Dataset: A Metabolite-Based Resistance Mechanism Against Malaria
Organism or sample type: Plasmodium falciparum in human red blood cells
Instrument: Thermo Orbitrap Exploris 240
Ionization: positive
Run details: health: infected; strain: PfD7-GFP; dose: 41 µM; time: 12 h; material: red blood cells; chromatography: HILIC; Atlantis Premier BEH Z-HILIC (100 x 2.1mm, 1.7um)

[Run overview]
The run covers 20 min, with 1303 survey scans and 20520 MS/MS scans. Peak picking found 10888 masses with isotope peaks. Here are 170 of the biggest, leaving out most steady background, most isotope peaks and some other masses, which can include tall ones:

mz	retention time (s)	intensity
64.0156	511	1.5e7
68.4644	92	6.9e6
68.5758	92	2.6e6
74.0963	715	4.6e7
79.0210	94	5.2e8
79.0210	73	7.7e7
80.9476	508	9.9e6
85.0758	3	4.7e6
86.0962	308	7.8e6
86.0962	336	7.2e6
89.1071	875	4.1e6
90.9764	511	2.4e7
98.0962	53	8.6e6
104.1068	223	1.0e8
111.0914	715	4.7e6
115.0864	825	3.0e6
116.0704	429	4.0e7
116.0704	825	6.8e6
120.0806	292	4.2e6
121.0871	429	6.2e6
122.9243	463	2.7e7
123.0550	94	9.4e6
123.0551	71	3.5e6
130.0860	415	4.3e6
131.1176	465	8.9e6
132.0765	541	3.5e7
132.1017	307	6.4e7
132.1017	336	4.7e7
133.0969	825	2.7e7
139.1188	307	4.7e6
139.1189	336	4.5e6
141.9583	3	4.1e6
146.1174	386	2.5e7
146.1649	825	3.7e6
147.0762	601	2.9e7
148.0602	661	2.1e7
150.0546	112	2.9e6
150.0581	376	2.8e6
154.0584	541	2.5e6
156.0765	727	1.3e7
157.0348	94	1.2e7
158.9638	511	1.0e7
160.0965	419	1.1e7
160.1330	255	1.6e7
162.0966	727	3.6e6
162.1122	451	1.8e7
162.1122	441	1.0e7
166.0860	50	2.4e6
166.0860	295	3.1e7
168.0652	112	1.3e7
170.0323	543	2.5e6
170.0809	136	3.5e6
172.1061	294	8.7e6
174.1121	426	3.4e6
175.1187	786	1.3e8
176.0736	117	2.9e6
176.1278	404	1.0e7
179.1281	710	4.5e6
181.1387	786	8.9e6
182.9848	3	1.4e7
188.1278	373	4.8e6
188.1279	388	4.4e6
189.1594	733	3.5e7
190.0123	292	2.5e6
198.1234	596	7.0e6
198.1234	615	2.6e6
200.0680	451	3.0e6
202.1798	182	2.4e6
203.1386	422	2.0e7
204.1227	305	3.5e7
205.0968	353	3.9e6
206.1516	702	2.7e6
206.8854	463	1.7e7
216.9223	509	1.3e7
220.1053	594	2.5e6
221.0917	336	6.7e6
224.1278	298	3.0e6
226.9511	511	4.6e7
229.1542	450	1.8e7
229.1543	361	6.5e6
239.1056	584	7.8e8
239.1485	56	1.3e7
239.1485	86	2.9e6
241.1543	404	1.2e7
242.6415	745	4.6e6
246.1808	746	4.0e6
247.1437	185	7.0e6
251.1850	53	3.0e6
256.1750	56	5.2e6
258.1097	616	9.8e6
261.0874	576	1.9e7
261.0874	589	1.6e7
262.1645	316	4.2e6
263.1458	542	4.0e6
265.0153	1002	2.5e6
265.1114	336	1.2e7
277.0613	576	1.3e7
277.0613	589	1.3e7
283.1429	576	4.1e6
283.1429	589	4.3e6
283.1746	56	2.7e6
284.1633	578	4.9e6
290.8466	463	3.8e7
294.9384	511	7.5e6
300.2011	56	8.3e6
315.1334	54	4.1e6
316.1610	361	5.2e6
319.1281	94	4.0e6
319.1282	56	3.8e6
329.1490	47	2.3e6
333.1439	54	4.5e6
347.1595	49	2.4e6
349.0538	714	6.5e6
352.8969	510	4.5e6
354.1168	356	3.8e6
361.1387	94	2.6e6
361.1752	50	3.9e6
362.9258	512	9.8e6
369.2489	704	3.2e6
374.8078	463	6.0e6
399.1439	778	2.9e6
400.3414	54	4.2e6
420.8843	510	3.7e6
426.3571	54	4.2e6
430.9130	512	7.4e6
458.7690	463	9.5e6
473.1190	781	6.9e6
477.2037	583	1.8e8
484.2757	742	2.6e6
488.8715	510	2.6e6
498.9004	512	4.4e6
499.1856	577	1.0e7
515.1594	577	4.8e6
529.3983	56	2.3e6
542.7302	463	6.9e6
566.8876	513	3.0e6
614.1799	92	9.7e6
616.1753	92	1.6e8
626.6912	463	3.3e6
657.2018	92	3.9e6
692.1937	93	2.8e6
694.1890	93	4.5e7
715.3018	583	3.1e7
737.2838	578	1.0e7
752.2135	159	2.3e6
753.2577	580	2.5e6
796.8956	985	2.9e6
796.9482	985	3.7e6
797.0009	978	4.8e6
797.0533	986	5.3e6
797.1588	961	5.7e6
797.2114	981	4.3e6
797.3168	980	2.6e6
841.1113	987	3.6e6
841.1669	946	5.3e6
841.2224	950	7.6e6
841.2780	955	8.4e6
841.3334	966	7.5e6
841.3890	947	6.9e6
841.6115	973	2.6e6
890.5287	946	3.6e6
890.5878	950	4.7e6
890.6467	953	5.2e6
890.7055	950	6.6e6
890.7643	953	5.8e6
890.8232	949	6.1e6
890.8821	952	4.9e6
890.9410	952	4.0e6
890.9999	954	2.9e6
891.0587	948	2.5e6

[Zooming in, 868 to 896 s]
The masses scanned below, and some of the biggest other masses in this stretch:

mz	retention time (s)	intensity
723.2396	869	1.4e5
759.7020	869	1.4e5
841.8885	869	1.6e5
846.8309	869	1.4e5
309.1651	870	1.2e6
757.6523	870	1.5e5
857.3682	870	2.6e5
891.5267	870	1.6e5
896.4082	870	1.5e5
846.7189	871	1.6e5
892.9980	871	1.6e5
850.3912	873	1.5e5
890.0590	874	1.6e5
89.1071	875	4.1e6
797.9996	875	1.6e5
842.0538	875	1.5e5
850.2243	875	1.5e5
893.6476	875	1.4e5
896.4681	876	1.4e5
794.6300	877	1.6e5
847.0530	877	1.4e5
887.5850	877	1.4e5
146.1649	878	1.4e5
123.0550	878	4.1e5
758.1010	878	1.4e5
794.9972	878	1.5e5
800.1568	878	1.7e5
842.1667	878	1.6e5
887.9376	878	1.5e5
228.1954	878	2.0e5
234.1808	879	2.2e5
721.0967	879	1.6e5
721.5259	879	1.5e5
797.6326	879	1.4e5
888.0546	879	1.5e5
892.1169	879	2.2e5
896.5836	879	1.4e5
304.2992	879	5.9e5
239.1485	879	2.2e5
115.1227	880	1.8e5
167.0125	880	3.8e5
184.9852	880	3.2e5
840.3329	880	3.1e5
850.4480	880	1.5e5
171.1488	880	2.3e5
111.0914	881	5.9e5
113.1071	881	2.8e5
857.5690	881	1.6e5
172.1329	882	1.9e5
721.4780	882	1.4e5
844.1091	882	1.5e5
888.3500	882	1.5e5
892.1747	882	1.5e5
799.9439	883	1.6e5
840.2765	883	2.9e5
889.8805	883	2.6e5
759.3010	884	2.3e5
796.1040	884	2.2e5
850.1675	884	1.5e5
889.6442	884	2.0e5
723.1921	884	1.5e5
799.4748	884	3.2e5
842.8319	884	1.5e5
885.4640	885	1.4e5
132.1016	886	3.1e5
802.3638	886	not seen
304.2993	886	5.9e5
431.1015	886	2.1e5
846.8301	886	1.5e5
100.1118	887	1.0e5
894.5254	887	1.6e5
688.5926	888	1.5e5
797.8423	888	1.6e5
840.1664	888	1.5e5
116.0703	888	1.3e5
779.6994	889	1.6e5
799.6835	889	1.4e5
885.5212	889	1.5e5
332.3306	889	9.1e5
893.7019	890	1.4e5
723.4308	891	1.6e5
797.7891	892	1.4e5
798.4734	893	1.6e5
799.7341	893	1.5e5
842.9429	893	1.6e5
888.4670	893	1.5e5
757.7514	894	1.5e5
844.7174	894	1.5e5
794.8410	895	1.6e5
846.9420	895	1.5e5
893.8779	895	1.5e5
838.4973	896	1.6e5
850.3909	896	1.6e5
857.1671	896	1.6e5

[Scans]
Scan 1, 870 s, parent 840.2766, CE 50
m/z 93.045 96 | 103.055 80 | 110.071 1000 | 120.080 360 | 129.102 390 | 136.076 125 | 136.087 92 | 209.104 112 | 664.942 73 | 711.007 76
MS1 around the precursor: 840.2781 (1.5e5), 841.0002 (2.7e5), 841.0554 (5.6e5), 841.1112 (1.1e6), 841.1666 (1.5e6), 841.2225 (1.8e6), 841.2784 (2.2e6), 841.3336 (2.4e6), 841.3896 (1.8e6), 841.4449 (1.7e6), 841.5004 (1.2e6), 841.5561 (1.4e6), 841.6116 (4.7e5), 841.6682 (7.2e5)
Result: Fragments with one fitting formula: 136.087 C7H10N3+, 136.076 C8H10NO+, 129.102 C6H13N2O+, 120.080 C8H10N+, 110.071 C5H8N3+, 93.045 C5H5N2+. Commonly read as 120.080 (phenylalanine immonium), 110.071 (histidine immonium), though other structures fit. The spectrum may be mixed.

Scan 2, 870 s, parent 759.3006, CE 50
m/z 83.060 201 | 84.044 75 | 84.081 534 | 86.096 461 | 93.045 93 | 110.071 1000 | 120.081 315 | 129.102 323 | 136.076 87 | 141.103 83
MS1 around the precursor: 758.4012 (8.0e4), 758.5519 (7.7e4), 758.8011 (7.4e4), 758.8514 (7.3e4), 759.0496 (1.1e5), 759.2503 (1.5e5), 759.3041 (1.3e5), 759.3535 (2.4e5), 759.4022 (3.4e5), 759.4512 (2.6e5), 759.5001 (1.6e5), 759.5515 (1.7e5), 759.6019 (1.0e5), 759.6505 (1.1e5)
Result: Fragments with one fitting formula: 136.076 C8H10NO+, 129.102 C6H13N2O+, 120.081 C8H10N+, 110.071 C5H8N3+, 93.045 C5H5N2+, 86.096 C5H12N+, 84.081 C5H10N+, 84.044 C4H6NO+, 83.060 C4H7N2+. Commonly read as 120.081 (phenylalanine immonium), 110.071 (histidine immonium), 86.096 (leucine or isoleucine immonium), though other structures fit. Formula candidates: C43H43N4O9+ 0.08. The spectrum may be mixed.

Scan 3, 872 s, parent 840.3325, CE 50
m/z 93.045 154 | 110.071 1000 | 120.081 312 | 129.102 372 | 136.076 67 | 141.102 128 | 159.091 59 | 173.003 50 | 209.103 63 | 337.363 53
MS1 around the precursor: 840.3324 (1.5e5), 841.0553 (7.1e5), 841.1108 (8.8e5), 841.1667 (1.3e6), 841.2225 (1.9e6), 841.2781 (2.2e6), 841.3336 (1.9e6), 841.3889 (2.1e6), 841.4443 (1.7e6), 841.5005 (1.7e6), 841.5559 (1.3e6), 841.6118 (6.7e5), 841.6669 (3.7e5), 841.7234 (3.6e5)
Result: Fragments with one fitting formula: 159.091 C10H11N2+, 141.102 C7H13N2O+, 136.076 C8H10NO+, 129.102 C6H13N2O+, 120.081 C8H10N+, 110.071 C5H8N3+, 93.045 C5H5N2+. Commonly read as 120.081 (phenylalanine immonium), 110.071 (histidine immonium), though other structures fit. The spectrum may be mixed.

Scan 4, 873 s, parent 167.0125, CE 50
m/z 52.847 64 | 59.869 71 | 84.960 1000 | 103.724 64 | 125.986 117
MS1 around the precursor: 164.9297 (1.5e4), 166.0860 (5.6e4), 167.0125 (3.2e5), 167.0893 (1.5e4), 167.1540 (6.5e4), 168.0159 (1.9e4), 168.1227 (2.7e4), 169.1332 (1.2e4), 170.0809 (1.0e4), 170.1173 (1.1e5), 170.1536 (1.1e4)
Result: Reads as inorganic or metal-containing ion. This scan alone may not settle the call.

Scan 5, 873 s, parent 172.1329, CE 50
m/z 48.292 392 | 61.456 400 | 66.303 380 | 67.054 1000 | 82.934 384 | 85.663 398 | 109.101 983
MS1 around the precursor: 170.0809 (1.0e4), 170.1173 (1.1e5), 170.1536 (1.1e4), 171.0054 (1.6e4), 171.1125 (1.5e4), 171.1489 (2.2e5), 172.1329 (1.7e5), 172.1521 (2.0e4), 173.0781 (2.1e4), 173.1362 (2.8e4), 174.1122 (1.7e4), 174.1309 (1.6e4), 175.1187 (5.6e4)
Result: Composition C9H18NO2+; not identified further.
Peak assignments: 109.101 = C8H13+ loss of CH5NO2; 67.054 = C5H7+

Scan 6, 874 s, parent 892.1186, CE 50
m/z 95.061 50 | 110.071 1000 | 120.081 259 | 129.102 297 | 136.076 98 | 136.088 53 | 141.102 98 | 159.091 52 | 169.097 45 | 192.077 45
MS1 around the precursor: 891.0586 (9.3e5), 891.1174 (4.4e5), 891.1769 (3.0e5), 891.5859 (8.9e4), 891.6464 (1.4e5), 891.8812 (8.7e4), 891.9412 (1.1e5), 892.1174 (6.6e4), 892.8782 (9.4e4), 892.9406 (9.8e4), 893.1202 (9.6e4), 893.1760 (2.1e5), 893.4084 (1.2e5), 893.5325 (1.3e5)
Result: Fragments with one fitting formula: 159.091 C10H11N2+, 141.102 C7H13N2O+, 136.076 C8H10NO+, 129.102 C6H13N2O+, 120.081 C8H10N+, 110.071 C5H8N3+, 95.061 C5H7N2+. Commonly read as 120.081 (phenylalanine immonium), 110.071 (histidine immonium), though other structures fit. The spectrum may be mixed.

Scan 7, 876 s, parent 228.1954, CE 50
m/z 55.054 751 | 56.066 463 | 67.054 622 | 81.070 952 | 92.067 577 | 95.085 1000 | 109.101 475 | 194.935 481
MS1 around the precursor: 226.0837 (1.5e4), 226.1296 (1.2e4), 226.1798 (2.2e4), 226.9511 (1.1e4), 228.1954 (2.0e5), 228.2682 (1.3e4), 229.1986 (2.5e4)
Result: Composition C13H26NO2+; not identified further.
Peak assignments: 109.101 = C8H13+; 95.085 = C7H11+; 81.070 = C6H9+; 67.054 = C5H7+; 55.054 = C4H7+

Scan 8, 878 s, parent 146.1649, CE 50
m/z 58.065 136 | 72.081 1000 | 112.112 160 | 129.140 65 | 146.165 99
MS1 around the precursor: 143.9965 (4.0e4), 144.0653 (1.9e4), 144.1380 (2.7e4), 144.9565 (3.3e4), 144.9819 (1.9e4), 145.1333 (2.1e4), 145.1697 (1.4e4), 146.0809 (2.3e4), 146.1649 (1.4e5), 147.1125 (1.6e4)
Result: spermidine, NCCCCNCCCN; C7H19N3, [M+H]+. No standard was run. Class: Organonitrogen compounds.
Peak assignments: 146.165 = C7H20N3+ (precursor); 72.081 = C4H10N+ loss of C3H10N2; 58.065 = C3H8N+ loss of C4H12N2
Candidates for C7H19N3 [M+H]+, with the chance of each: 0.91 spermidine, NCCCCNCCCN; 0.09 none of these

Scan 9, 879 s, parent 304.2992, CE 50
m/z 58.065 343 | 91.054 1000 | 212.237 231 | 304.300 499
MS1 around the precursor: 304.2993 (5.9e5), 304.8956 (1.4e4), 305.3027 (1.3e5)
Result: [M]+ of C21H38N: Benzododecinium, CCCCCCCCCCCC[N+](C)(C)Cc1ccccc1, or an isomer much like it. Class: Benzene and substituted derivatives.
Peak assignments: 304.300 = C21H38N+ (precursor); 212.237 = C14H30N+ loss of C7H8; 91.054 = C7H7+; 58.065 = C3H8N+

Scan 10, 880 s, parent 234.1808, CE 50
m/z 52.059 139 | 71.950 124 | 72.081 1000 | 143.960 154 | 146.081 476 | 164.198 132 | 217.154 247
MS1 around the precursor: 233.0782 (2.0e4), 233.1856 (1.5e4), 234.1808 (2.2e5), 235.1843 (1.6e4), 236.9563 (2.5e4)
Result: Ion C10H24N3O3+, likely [M+H]+ of C10H23N3O3; structure open.
Peak assignments: 217.154 = C10H21N2O3+ loss of NH3; 146.081 = C6H12NO3+ loss of C4H12N2; 72.081 = C4H10N+
Candidates for C10H23N3O3 [M+H]+, with the chance of each: 0.17 NCCCCNCCCNC(=O)C(O)CO (in silico); 0.05 NCCCNCCCCNC(=O)C(O)CO (in silico); 0.78 none of these

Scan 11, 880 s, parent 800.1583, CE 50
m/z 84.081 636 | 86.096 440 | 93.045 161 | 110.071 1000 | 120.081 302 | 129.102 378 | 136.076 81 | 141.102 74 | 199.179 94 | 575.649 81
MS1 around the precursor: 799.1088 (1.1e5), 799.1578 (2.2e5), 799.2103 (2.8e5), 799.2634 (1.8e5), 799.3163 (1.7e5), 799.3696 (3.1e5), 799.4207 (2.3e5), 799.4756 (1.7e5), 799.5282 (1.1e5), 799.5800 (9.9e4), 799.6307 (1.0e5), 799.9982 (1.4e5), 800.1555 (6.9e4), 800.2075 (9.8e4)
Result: Fragments with one fitting formula: 141.102 C7H13N2O+, 129.102 C6H13N2O+, 120.081 C8H10N+, 110.071 C5H8N3+, 93.045 C5H5N2+, 86.096 C5H12N+, 84.081 C5H10N+. Commonly read as 120.081 (phenylalanine immonium), 110.071 (histidine immonium), 86.096 (leucine or isoleucine immonium), though other structures fit. The spectrum may be mixed.

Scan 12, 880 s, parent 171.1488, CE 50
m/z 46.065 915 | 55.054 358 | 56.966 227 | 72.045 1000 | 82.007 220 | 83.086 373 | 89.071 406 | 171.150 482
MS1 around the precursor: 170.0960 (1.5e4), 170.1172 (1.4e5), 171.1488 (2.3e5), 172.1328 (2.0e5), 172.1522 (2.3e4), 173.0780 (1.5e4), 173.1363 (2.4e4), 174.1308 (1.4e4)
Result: 3-Cyclohexyl-1,1-dimethylurea, CN(C)C(=O)NC1CCCCC1; C9H18N2O, [M+H]+. No standard was run. Class: Organic carbonic acids and derivatives.
Peak assignments: 171.150 = C9H19N2O+ (precursor); 89.071 = C3H9N2O+ loss of C6H10; 83.086 = C6H11+ loss of C3H8N2O; 72.045 = C3H6NO+ loss of C6H13N; 55.054 = C4H7+; 46.065 = C2H8N+
Candidates for C9H18N2O [M+H]+, with the chance of each: 0.92 3-Cyclohexyl-1,1-dimethylurea, CN(C)C(=O)NC1CCCCC1; 0.08 none of these

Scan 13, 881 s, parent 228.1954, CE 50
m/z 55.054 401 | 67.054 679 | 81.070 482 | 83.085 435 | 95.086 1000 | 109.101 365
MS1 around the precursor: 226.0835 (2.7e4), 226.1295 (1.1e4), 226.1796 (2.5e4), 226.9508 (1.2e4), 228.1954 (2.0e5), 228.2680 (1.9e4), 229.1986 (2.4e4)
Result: Composition C13H26NO2+; not identified further.
Peak assignments: 109.101 = C8H13+; 95.086 = C7H11+; 83.085 = C6H11+; 81.070 = C6H9+; 67.054 = C5H7+; 55.054 = C4H7+

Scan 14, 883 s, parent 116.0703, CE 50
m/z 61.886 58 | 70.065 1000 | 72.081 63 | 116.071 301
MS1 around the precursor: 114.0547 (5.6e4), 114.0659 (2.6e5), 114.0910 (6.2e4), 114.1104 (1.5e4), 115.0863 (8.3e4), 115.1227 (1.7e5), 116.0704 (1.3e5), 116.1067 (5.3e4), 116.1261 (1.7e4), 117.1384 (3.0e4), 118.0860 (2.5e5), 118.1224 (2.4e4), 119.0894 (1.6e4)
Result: Ion C5H10NO2+, likely [M+H]+ of C5H9NO2; structure open. Class: Carboxylic acids and derivatives.
Peak assignments: 116.071 = C5H10NO2+ (precursor); 72.081 = C4H10N+ loss of CO2; 70.065 = C4H8N+ loss of CH2O2
Candidates for C5H9NO2 [M+H]+, with the chance of each: 0.37 Proline, O=C(O)C1CCCN1; 0.63 none of these

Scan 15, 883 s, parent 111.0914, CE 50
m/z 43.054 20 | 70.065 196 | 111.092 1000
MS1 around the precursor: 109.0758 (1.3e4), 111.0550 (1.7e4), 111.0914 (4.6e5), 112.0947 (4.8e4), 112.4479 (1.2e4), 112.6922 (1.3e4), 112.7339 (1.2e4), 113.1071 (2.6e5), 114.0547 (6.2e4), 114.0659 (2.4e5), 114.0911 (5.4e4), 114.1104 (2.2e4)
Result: Composition C6H11N2+; not identified further. This scan alone may not settle the call.
Peak assignments: 111.092 = C6H11N2+ (precursor); 70.065 = C4H8N+ loss of C2H3N; 43.054 = C3H7+ loss of C3H4N2

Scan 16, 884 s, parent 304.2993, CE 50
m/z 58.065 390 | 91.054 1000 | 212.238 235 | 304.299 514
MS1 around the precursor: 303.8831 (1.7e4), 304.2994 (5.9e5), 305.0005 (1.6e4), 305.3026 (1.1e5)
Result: Composition C21H38N+; not identified further. Class: Benzene and substituted derivatives.
Peak assignments: 304.299 = C21H38N+ (precursor); 212.238 = C14H30N+ loss of C7H8; 91.054 = C7H7+; 58.065 = C3H8N+

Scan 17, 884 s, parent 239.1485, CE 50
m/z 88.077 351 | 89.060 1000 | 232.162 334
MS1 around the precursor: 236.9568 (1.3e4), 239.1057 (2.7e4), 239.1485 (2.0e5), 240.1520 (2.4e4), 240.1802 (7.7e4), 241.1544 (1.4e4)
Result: Tentatively pentaethylene glycol, OCCOCCOCCOCCOCCO (C10H22O6, [M+H]+).
Peak assignments: 89.060 = C4H9O2+
Candidates for C10H22O6 [M+H]+, with the chance of each: 0.52 pentaethylene glycol, OCCOCCOCCOCCOCCO; 0.48 none of these

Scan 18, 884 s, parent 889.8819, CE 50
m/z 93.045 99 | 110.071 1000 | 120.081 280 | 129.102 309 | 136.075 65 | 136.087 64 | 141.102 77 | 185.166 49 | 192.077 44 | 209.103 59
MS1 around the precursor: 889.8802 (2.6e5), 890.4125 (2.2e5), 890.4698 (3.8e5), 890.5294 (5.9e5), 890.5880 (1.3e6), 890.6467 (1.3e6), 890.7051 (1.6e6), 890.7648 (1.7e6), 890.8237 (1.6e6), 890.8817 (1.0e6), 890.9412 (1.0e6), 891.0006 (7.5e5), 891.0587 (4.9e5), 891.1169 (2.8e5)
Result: Fragments with one fitting formula: 141.102 C7H13N2O+, 136.075 C8H10NO+, 129.102 C6H13N2O+, 120.081 C8H10N+, 110.071 C5H8N3+, 93.045 C5H5N2+. Commonly read as 120.081 (phenylalanine immonium), 110.071 (histidine immonium), though other structures fit. The spectrum may be mixed.

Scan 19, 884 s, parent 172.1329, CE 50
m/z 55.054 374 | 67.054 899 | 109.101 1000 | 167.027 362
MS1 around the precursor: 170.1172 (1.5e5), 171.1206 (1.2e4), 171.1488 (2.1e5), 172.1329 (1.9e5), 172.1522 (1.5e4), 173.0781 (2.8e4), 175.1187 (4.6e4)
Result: Composition C9H18NO2+; not identified further.
Peak assignments: 109.101 = C8H13+ loss of CH5NO2; 67.054 = C5H7+; 55.054 = C4H7+

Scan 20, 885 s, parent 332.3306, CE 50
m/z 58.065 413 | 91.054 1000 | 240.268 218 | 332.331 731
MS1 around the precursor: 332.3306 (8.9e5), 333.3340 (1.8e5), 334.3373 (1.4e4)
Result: Composition C23H42N+; not identified further. Class: Benzene and substituted derivatives.
Peak assignments: 332.331 = C23H42N+ (precursor); 240.268 = C16H34N+ loss of C7H8; 91.054 = C7H7+; 58.065 = C3H8N+

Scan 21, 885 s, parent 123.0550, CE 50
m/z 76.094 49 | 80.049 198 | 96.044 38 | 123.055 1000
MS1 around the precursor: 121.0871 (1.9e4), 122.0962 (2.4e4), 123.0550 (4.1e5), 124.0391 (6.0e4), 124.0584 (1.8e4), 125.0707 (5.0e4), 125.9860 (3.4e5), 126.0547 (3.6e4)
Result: Tentatively Nicotinamide, NC(=O)c1cccnc1 (C6H6N2O, [M+H]+).
Peak assignments: 123.055 = C6H7N2O+ (precursor); 96.044 = C5H6NO+ loss of HCN; 80.049 = C5H6N+ loss of HNCO
Candidates for C6H6N2O [M+H]+, with the chance of each: 0.51 Nicotinamide, NC(=O)c1cccnc1; 0.10 Isonicotinamide, NC(=O)c1ccncc1; 0.39 none of these

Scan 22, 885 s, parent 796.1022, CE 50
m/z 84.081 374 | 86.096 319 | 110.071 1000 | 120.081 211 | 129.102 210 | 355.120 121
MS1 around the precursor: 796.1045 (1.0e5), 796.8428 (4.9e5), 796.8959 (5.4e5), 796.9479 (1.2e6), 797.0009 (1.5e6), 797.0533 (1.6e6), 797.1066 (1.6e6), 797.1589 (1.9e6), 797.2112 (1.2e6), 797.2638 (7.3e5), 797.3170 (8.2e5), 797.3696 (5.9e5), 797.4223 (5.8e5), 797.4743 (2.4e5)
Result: Fragments with one fitting formula: 129.102 C6H13N2O+, 120.081 C8H10N+, 110.071 C5H8N3+, 86.096 C5H12N+, 84.081 C5H10N+. Commonly read as 120.081 (phenylalanine immonium), 110.071 (histidine immonium), 86.096 (leucine or isoleucine immonium), though other structures fit. The spectrum may be mixed.

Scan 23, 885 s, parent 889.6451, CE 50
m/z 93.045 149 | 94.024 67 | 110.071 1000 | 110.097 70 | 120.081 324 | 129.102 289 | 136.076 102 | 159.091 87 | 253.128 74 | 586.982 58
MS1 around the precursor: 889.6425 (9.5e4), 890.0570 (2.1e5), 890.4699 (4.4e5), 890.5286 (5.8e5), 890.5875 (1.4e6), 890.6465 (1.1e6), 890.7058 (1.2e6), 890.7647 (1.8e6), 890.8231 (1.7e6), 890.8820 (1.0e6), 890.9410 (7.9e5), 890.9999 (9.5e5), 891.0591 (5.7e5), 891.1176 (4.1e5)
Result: Fragments with one fitting formula: 159.091 C10H11N2+, 136.076 C8H10NO+, 129.102 C6H13N2O+, 120.081 C8H10N+, 110.097 C7H12N+, 110.071 C5H8N3+, 93.045 C5H5N2+. Commonly read as 120.081 (phenylalanine immonium), 110.071 (histidine immonium), though other structures fit. The spectrum may be mixed.

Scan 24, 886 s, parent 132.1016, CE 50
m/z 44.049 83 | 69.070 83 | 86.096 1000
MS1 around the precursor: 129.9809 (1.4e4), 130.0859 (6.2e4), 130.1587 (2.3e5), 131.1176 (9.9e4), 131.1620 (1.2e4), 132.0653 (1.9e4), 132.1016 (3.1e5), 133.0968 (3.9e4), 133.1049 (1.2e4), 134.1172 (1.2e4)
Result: [M+H]+ of C6H13NO2; probably Leucine, CC(C)CC(N)C(=O)O or a near isomer. Class: Carboxylic acids and derivatives.
Peak assignments: 86.096 = C5H12N+ loss of CH2O2; 69.070 = C5H9+ loss of CH5NO2; 44.049 = C2H6N+ loss of C4H8O2

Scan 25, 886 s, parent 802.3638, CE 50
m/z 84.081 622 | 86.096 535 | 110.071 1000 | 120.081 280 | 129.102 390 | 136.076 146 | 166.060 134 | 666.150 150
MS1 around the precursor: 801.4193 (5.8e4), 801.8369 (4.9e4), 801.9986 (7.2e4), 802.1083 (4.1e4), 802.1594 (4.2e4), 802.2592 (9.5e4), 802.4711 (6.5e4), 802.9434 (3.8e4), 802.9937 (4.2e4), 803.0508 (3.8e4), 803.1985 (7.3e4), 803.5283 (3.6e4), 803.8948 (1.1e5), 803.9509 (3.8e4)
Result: Fragments with one fitting formula: 136.076 C8H10NO+, 129.102 C6H13N2O+, 120.081 C8H10N+, 110.071 C5H8N3+, 86.096 C5H12N+, 84.081 C5H10N+. Commonly read as 120.081 (phenylalanine immonium), 110.071 (histidine immonium), 86.096 (leucine or isoleucine immonium), though other structures fit.

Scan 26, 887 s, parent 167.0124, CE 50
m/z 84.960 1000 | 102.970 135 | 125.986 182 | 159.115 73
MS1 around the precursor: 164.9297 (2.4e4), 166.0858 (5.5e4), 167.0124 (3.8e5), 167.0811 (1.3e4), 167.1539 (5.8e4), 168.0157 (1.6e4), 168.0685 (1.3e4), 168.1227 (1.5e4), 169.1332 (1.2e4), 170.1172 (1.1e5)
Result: Reads as inorganic or metal-containing ion.

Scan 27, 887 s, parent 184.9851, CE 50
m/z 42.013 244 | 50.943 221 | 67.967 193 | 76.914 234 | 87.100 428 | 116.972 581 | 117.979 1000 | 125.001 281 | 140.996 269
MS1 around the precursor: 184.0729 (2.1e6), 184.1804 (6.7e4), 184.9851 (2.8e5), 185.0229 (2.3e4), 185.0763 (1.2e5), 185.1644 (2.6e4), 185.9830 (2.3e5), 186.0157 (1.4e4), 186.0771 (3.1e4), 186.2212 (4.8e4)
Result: Reads as inorganic or metal-containing ion. This scan alone may not settle the call.

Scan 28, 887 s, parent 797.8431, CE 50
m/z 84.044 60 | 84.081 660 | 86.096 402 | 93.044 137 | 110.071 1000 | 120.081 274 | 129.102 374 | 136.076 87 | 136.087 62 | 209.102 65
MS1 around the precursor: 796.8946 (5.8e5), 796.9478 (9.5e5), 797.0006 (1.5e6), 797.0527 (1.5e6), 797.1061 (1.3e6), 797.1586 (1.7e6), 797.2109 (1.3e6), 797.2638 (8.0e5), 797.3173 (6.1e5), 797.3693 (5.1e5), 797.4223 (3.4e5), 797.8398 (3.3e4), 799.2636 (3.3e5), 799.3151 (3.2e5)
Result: Fragments with one fitting formula: 136.076 C8H10NO+, 129.102 C6H13N2O+, 120.081 C8H10N+, 110.071 C5H8N3+, 93.044 C5H5N2+, 86.096 C5H12N+, 84.081 C5H10N+, 84.044 C4H6NO+. Commonly read as 120.081 (phenylalanine immonium), 110.071 (histidine immonium), 86.096 (leucine or isoleucine immonium), though other structures fit. The spectrum may be mixed.

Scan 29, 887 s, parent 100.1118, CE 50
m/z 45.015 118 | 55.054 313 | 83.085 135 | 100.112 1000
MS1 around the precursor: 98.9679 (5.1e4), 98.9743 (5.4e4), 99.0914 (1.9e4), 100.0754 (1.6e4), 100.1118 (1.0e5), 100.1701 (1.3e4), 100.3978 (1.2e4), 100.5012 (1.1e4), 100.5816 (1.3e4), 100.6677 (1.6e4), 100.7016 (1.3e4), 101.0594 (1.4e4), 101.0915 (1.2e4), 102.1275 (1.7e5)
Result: Composition C6H14N+; not identified further.
Peak assignments: 100.112 = C6H14N+ (precursor); 83.085 = C6H11+ loss of NH3; 55.054 = C4H7+ loss of C2H7N

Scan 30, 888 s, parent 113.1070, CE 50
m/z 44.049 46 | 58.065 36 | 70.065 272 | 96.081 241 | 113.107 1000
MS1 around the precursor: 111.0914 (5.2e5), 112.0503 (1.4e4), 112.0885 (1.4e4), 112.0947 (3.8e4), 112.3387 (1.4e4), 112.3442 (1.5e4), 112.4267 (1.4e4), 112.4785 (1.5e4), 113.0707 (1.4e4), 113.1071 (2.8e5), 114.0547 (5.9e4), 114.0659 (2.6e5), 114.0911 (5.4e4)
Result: Ion C6H13N2+, likely [M+H]+ of C6H12N2; structure open.
Peak assignments: 113.107 = C6H13N2+ (precursor); 96.081 = C6H10N+ loss of NH3; 70.065 = C4H8N+ loss of C2H5N; 58.065 = C3H8N+ loss of C3H5N; 44.049 = C2H6N+ loss of C4H7N

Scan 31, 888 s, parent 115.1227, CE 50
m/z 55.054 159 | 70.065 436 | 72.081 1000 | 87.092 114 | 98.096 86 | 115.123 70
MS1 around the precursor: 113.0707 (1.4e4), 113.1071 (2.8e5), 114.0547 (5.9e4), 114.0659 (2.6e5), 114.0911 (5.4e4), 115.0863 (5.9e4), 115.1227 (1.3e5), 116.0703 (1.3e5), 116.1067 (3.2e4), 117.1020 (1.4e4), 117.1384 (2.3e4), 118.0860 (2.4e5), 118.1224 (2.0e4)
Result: Ion C6H15N2+, likely [M+H]+ of C6H14N2; structure open.
Peak assignments: 115.123 = C6H15N2+ (precursor); 98.096 = C6H12N+ loss of NH3; 87.092 = C4H11N2+ loss of C2H4; 72.081 = C4H10N+ loss of C2H5N; 70.065 = C4H8N+ loss of C2H7N; 55.054 = C4H7+ loss of C2H8N2
Candidates for C6H14N2 [M+H]+, with the chance of each: 0.05 2,4,5-trimethylimidazolidine, CC1NC(C)C(C)N1; 0.04 2-methyl-1,3-diazepane, CC1NCCCCN1; 0.04 N'-ethenylbutane-1,4-diamine, C=CNCCCCN; 0.03 2-(aziridin-1-yl)-2-methylpropan-1-amine, CC(C)(CN)N1CC1; 0.84 none of these

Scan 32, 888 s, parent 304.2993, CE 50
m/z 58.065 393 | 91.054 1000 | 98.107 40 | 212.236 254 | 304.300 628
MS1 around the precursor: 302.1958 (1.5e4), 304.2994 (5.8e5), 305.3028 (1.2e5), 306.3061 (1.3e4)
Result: [M]+ of C21H38N: Benzododecinium, CCCCCCCCCCCC[N+](C)(C)Cc1ccccc1, or an isomer much like it. Class: Benzene and substituted derivatives.
Peak assignments: 304.300 = C21H38N+ (precursor); 91.054 = C7H7+; 58.065 = C3H8N+

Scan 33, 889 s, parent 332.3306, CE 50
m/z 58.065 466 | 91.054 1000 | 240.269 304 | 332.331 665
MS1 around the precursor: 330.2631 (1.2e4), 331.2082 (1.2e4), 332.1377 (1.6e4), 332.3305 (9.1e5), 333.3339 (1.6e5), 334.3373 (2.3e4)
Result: Composition C23H42N+; not identified further.
Peak assignments: 332.331 = C23H42N+ (precursor); 240.269 = C16H34N+ loss of C7H8; 91.054 = C7H7+; 58.065 = C3H8N+

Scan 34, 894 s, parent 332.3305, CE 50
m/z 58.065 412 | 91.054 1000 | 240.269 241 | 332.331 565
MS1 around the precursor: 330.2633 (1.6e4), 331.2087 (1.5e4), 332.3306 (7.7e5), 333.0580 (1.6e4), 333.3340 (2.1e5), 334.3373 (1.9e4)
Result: [M]+ of C23H42N: Benzyl-dimethyl-tetradecylammonium, CCCCCCCCCCCCCC[N+](C)(C)Cc1ccccc1, or an isomer much like it. Class: Benzene and substituted derivatives.
Peak assignments: 332.331 = C23H42N+ (precursor); 240.269 = C16H34N+ loss of C7H8; 91.054 = C7H7+; 58.065 = C3H8N+

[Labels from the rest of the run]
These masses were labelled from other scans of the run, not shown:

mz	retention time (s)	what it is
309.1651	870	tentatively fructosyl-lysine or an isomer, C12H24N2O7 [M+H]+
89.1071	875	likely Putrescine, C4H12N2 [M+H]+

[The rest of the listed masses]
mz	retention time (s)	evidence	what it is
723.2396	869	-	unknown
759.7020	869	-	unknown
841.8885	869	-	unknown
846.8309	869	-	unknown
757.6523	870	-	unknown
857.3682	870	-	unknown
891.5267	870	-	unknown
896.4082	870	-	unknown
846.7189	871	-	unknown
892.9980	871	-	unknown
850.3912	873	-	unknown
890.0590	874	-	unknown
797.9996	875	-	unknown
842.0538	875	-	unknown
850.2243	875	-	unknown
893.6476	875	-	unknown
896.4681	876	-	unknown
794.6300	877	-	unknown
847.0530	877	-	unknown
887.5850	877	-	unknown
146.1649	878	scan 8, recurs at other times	spermidine, C7H19N3 [M+H]+ (perhaps background, or a peak's tail)
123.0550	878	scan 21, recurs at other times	tentatively Nicotinamide, C6H6N2O [M+H]+ (perhaps background, or a peak's tail)
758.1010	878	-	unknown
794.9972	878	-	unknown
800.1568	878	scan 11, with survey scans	probably an isotope peak of 799.1580
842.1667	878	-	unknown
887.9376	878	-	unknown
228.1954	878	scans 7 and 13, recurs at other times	C13H26NO2+ (perhaps background, or a peak's tail)
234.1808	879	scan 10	probably C10H23N3O3 [M+H]+
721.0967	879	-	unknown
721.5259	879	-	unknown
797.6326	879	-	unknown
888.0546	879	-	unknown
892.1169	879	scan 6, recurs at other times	unknown (perhaps background, or a peak's tail)
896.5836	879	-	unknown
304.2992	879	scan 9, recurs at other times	Benzododecinium or an isomer, C21H38N [M]+, usually a lab contaminant (perhaps background, or a peak's tail)
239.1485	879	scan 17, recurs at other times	tentatively pentaethylene glycol, C10H22O6 [M+H]+, usually a lab contaminant (perhaps background, or a peak's tail)
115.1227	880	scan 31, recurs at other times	probably C6H14N2 [M+H]+ (perhaps background, or a peak's tail)
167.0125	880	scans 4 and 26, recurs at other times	probably an inorganic or metal-containing ion (perhaps background, or a peak's tail)
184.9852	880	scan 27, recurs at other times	probably an inorganic or metal-containing ion (perhaps background, or a peak's tail)
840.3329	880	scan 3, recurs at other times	unknown (perhaps background, or a peak's tail)
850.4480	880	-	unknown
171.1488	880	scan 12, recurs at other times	3-Cyclohexyl-1,1-dimethylurea, C9H18N2O [M+H]+ (perhaps background, or a peak's tail)
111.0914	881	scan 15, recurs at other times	probably C6H11N2+ (perhaps background, or a peak's tail)
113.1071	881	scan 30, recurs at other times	probably C6H12N2 [M+H]+ (perhaps background, or a peak's tail)
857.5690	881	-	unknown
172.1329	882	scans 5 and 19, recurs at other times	C9H18NO2+ (perhaps background, or a peak's tail)
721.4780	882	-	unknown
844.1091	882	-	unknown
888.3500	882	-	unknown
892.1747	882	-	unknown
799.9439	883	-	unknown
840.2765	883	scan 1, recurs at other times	unknown (perhaps background, or a peak's tail)
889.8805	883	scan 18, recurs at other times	unknown (perhaps background, or a peak's tail)
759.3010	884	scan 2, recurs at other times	unknown (perhaps background, or a peak's tail)
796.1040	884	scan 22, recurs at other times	unknown (perhaps background, or a peak's tail)
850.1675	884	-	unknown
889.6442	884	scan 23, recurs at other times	unknown (perhaps background, or a peak's tail)
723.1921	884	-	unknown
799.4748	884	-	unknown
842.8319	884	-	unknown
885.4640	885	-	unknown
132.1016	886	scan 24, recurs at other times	likely Leucine or an isomer, C6H13NO2 [M+H]+ (perhaps background, or a peak's tail)
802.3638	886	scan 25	unknown
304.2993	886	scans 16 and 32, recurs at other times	Benzododecinium or an isomer, C21H38N [M]+, usually a lab contaminant (perhaps background, or a peak's tail)
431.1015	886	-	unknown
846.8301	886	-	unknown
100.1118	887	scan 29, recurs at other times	C6H14N+ (perhaps background, or a peak's tail)
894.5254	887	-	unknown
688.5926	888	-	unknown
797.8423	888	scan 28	unknown
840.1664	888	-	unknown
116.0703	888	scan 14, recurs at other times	probably C5H9NO2 [M+H]+ (perhaps background, or a peak's tail)
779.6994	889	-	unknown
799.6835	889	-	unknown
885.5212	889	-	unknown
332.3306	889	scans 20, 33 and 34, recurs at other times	Benzyl-dimethyl-tetradecylammonium or an isomer, C23H42N [M]+, usually a lab contaminant (perhaps background, or a peak's tail)
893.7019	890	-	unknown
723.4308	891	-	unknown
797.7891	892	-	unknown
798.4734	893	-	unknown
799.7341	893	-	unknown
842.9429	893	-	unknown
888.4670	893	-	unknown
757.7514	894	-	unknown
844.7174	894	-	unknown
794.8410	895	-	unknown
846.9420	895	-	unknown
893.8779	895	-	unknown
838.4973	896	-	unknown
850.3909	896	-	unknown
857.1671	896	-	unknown